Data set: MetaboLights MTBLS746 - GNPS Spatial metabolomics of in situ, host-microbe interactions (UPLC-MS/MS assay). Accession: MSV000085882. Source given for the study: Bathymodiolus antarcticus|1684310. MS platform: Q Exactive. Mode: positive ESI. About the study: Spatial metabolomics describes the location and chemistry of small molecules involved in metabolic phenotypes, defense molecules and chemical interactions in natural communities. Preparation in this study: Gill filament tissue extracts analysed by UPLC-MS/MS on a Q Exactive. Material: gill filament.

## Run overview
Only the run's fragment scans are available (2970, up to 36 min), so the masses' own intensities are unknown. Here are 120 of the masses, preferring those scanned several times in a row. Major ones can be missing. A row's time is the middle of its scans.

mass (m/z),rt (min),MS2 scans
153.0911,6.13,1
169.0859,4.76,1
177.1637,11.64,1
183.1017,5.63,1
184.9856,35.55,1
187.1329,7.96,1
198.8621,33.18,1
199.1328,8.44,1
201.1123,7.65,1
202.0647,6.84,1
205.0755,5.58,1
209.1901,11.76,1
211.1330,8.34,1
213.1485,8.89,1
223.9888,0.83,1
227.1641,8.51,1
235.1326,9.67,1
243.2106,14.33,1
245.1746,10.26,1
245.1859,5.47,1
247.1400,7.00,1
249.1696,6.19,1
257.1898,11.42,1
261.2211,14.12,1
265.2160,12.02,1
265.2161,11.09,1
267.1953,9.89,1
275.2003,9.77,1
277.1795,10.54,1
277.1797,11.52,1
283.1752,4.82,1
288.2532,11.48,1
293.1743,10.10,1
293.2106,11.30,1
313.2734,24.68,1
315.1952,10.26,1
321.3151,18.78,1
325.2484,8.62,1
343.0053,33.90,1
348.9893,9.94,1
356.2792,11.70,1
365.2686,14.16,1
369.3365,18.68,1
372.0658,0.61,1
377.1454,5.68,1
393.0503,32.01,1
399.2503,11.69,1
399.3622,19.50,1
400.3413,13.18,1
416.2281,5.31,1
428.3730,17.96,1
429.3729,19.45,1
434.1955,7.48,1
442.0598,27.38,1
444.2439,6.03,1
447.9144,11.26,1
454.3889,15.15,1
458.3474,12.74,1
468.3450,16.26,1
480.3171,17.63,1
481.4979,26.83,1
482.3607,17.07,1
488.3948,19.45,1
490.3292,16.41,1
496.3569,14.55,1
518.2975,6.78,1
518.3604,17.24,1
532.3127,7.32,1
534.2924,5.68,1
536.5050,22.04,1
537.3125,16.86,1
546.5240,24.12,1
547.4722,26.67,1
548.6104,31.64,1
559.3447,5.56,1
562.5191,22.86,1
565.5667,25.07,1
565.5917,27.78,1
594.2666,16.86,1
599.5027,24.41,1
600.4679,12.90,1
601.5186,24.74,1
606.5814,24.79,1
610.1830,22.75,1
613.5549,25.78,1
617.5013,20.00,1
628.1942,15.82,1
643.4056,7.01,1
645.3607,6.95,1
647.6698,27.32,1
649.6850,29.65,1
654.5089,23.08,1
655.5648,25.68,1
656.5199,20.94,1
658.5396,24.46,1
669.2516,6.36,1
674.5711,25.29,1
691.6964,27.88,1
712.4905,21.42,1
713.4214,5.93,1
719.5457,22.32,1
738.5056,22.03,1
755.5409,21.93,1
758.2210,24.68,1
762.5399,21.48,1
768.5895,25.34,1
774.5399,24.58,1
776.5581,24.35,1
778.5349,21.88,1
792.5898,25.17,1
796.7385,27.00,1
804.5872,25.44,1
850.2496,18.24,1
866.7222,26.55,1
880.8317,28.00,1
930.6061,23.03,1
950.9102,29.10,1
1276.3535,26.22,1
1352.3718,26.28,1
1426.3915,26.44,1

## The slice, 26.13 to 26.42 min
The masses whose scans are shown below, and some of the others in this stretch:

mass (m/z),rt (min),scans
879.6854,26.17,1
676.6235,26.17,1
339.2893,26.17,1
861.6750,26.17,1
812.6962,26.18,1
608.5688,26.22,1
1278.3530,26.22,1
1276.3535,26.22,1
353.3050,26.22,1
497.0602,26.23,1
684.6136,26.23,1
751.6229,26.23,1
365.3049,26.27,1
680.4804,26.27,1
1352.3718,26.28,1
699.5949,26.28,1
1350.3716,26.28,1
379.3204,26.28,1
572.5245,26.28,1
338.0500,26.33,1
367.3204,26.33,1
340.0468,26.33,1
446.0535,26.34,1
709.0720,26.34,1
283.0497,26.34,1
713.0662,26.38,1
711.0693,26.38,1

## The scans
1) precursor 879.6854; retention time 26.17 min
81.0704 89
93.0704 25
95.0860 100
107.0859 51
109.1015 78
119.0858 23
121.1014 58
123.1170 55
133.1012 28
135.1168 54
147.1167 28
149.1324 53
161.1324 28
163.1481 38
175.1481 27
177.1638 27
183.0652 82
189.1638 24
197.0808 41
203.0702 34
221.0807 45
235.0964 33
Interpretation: Fragments with one fitting formula: 123.1170 C9H15+, 121.1014 C9H13+, 109.1015 C8H13+, 95.0860 C7H11+, 81.0704 C6H9+. No confident formula. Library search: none.

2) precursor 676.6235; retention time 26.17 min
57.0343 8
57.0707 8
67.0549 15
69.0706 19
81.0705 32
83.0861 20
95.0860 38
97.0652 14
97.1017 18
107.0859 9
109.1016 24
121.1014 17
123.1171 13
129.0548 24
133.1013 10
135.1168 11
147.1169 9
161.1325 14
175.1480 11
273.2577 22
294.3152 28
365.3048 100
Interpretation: Best ion formula, uncertain: C43H82NO4+.

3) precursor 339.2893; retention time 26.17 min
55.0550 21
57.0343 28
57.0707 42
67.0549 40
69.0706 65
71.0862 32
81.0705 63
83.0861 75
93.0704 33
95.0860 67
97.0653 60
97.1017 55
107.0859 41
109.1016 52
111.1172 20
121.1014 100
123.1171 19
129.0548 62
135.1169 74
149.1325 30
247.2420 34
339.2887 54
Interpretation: C21H39O3+; most likely C21H40O4 as [M+H-H2O]+. No structure assigned. Class: Glycerolipids.

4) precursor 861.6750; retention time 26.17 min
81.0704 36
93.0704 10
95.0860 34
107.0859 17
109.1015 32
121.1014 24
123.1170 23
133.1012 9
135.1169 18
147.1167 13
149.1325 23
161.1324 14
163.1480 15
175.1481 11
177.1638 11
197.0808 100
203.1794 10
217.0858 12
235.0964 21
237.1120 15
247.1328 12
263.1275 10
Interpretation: Fragments with one fitting formula: 123.1170 C9H15+, 121.1014 C9H13+, 109.1015 C8H13+, 95.0860 C7H11+, 81.0704 C6H9+. No confident formula. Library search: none.

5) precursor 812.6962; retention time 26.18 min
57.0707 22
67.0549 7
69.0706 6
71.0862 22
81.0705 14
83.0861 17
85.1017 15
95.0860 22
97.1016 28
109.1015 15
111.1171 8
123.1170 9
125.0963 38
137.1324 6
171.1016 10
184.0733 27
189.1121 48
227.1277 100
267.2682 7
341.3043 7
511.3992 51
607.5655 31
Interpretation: Best ion formula, uncertain: C48H94NO8+.

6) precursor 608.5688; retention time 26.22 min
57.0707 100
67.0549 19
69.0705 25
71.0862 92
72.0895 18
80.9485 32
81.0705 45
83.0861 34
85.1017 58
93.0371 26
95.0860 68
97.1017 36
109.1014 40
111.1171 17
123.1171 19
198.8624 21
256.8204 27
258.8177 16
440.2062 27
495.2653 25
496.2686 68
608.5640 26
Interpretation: Fragments with one fitting formula: 109.1014 C8H13+, 95.0860 C7H11+, 85.1017 C6H13+, 81.0705 C6H9+, 71.0862 C5H11+. No confident formula. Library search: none.

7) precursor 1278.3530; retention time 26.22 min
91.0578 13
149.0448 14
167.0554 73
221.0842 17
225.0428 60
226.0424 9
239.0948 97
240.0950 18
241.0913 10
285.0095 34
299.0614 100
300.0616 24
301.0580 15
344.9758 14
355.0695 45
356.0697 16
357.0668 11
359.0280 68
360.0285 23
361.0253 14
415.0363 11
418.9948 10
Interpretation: Reads as siloxane background ion.

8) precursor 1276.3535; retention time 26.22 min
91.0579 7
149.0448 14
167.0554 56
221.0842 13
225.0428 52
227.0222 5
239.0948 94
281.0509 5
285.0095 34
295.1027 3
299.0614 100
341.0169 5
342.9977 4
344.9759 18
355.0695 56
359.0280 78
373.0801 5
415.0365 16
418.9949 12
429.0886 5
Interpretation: Reads as siloxane background ion.

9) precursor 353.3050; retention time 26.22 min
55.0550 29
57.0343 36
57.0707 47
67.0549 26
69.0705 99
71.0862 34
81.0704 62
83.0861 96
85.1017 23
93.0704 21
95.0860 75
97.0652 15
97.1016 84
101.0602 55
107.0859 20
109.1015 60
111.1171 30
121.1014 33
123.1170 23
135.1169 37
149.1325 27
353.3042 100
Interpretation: Probably MG 19:1, C22H42O4, as [M+H-H2O]+.

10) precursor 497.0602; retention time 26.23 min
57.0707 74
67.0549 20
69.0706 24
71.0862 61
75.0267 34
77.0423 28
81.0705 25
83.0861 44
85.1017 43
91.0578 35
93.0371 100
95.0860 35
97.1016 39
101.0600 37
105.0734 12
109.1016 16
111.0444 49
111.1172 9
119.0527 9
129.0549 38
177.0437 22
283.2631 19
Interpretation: Fragments with one fitting formula: 111.0444 C6H7O2+, 97.1016 C7H13+, 85.1017 C6H13+, 83.0861 C6H11+, 71.0862 C5H11+. No confident formula. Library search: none.

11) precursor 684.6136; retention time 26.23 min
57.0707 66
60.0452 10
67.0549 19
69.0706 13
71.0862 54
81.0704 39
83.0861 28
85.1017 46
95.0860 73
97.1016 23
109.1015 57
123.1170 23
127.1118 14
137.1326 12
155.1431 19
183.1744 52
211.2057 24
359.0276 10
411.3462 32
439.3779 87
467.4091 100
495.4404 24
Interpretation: Composition C41H82NO6+; not identified further. Class: Glycerolipids.

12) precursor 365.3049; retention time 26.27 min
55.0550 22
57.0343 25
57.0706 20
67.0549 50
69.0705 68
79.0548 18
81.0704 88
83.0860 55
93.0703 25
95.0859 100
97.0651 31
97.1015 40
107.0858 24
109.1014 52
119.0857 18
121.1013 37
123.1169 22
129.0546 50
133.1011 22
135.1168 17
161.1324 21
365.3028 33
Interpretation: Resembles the [M+H-H2O]+ spectrum of MG 16:1 (m/z 311.2581); the precursor differs by +C4H6. Ion formula C23H41O3+. Treat the relationship as a lead only.

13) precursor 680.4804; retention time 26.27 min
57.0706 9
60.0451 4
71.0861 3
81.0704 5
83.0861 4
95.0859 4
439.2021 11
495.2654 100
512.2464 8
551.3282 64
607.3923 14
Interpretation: Best ion formula, uncertain: C42H67NO4P+. Another ion of the same compound would help confirm this.

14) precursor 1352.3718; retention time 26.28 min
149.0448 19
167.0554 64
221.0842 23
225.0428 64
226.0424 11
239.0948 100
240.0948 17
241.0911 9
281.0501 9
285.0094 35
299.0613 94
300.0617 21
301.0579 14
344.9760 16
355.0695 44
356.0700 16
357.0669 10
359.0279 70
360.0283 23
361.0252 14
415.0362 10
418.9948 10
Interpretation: Reads as siloxane background ion.

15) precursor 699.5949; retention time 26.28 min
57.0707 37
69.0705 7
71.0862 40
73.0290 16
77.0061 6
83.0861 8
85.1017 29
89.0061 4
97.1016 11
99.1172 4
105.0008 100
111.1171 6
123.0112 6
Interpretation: Best ion formula, uncertain: C42H83O5S+.

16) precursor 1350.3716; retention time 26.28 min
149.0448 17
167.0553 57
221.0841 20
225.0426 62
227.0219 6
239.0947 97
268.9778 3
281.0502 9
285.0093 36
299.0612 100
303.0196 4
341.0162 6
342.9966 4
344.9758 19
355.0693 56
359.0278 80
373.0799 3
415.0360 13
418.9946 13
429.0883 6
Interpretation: Reads as siloxane background ion.

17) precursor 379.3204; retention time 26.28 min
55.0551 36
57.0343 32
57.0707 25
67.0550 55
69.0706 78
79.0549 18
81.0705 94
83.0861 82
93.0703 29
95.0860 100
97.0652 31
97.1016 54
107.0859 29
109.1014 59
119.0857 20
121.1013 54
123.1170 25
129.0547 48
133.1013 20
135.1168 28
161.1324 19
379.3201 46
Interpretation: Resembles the [M+H-H2O]+ spectrum of MG 16:1 (m/z 311.2581); the precursor differs by +C5H8. Ion formula C24H43O3+. Treat the relationship as a lead only.

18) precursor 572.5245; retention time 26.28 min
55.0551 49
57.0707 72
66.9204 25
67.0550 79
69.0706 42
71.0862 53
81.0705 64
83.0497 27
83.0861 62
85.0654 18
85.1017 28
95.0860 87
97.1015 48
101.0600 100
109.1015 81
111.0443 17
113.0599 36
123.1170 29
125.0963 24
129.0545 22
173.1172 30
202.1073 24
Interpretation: Best ion formula, uncertain: C34H70NO5+.

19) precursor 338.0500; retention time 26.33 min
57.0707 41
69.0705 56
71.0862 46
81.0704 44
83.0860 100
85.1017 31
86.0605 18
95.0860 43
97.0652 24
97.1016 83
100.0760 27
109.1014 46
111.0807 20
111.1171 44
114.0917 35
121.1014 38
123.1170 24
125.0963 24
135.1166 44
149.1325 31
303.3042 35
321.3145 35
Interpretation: Fragments with one fitting formula: 109.1014 C8H13+, 97.1016 C7H13+, 83.0860 C6H11+, 71.0862 C5H11+, 69.0705 C5H9+. Candidate ion formulas, none certain: C17H15Cl2FNO+ 0.33. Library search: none.

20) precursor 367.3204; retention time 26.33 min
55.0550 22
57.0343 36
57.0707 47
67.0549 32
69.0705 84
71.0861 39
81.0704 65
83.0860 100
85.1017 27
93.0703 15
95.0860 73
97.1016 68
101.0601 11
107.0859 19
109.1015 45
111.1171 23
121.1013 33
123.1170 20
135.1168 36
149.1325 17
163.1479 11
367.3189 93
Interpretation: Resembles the [M+H-H2O]+ spectrum of MG 16:1 (m/z 311.2581); the precursor differs by +C4H8. Ion formula C23H43O3+. Suggests C4H8 more (longer chain).

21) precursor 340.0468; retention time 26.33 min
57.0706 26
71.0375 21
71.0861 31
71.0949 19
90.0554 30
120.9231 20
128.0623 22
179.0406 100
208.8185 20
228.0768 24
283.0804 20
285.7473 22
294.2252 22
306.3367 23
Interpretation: Fragments with one fitting formula: 90.0554 C3H8NO2+, 71.0861 C5H11+. No confident formula. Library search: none.

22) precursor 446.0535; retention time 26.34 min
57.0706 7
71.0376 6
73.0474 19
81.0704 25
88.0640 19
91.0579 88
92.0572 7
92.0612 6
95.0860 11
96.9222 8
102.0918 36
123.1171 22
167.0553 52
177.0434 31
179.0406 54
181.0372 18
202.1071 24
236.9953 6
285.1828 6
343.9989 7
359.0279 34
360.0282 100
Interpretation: Fragments with one fitting formula: 123.1171 C9H15+, 102.0918 C5H12NO+, 95.0860 C7H11+, 81.0704 C6H9+. Candidate ion formulas, none certain: C20H16NO9S+ 0.31. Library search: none.

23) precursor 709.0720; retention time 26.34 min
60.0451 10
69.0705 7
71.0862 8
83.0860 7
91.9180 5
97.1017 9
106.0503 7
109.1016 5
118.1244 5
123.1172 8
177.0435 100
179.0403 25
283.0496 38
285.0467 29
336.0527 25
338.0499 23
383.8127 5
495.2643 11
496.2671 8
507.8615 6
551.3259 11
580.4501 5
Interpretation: Fragments with one fitting formula: 123.1172 C9H15+, 97.1017 C7H13+, 83.0860 C6H11+, 71.0862 C5H11+, 69.0705 C5H9+. No confident formula. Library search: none.

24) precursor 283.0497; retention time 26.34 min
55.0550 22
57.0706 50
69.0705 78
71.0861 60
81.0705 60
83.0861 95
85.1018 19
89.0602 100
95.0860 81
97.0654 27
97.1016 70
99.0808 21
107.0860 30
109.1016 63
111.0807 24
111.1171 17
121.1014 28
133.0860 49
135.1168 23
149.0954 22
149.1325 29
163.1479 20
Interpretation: Fragments with one fitting formula: 97.1016 C7H13+, 95.0860 C7H11+, 89.0602 C4H9O2+, 83.0861 C6H11+, 69.0705 C5H9+. Often a marker: 89.0602 (polyethylene glycol unit); isomers are possible. Candidate ion formulas, none certain: C9H17O6P2+ 0.11. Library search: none.

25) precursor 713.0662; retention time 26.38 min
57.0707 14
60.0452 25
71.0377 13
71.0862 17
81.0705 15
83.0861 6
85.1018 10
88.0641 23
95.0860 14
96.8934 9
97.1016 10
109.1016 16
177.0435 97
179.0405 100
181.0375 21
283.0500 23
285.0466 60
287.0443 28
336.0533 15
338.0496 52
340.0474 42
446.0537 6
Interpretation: Fragments with one fitting formula: 109.1016 C8H13+, 95.0860 C7H11+, 85.1018 C6H13+, 81.0705 C6H9+, 71.0862 C5H11+. No confident formula. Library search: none.

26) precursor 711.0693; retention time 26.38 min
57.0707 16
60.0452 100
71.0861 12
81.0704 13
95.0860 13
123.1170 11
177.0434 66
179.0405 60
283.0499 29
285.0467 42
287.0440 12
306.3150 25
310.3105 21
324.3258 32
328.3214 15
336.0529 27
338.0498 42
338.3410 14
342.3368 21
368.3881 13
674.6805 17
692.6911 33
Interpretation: Fragments with one fitting formula: 123.1170 C9H15+, 95.0860 C7H11+, 81.0704 C6H9+, 71.0861 C5H11+. No confident formula. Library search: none.

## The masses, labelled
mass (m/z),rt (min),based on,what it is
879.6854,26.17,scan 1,unlabelled
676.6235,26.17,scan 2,tentatively C43H82NO4+
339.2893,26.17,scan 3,probably C21H40O4 [M+H-H2O]+
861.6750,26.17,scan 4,unlabelled
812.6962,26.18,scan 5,tentatively C48H94NO8+
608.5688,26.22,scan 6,unlabelled
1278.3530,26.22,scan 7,probably a siloxane background ion
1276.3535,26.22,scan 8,probably a siloxane background ion
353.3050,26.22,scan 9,"likely MG 19:1, C22H42O4 [M+H-H2O]+"
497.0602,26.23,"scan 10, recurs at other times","unlabelled (perhaps background, or a peak's tail)"
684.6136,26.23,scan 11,C41H82NO6+
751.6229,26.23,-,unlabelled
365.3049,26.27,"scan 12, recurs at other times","C23H41O3+ (perhaps background, or a peak's tail)"
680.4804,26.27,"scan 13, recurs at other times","tentatively C42H67NO4P+ (perhaps background, or a peak's tail)"
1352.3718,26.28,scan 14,probably a siloxane background ion
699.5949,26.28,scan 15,tentatively C42H83O5S+
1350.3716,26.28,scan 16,probably a siloxane background ion
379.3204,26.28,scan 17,C24H43O3+
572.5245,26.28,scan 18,tentatively C34H70NO5+
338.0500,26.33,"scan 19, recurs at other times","unlabelled (perhaps background, or a peak's tail)"
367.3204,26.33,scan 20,C23H43O3+
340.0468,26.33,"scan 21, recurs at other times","unlabelled (perhaps background, or a peak's tail)"
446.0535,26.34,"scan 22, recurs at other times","unlabelled (perhaps background, or a peak's tail)"
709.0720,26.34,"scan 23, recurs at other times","unlabelled (perhaps background, or a peak's tail)"
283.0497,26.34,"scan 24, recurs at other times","unlabelled (perhaps background, or a peak's tail)"
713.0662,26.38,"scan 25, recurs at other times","unlabelled (perhaps background, or a peak's tail)"
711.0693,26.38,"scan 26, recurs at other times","unlabelled (perhaps background, or a peak's tail)"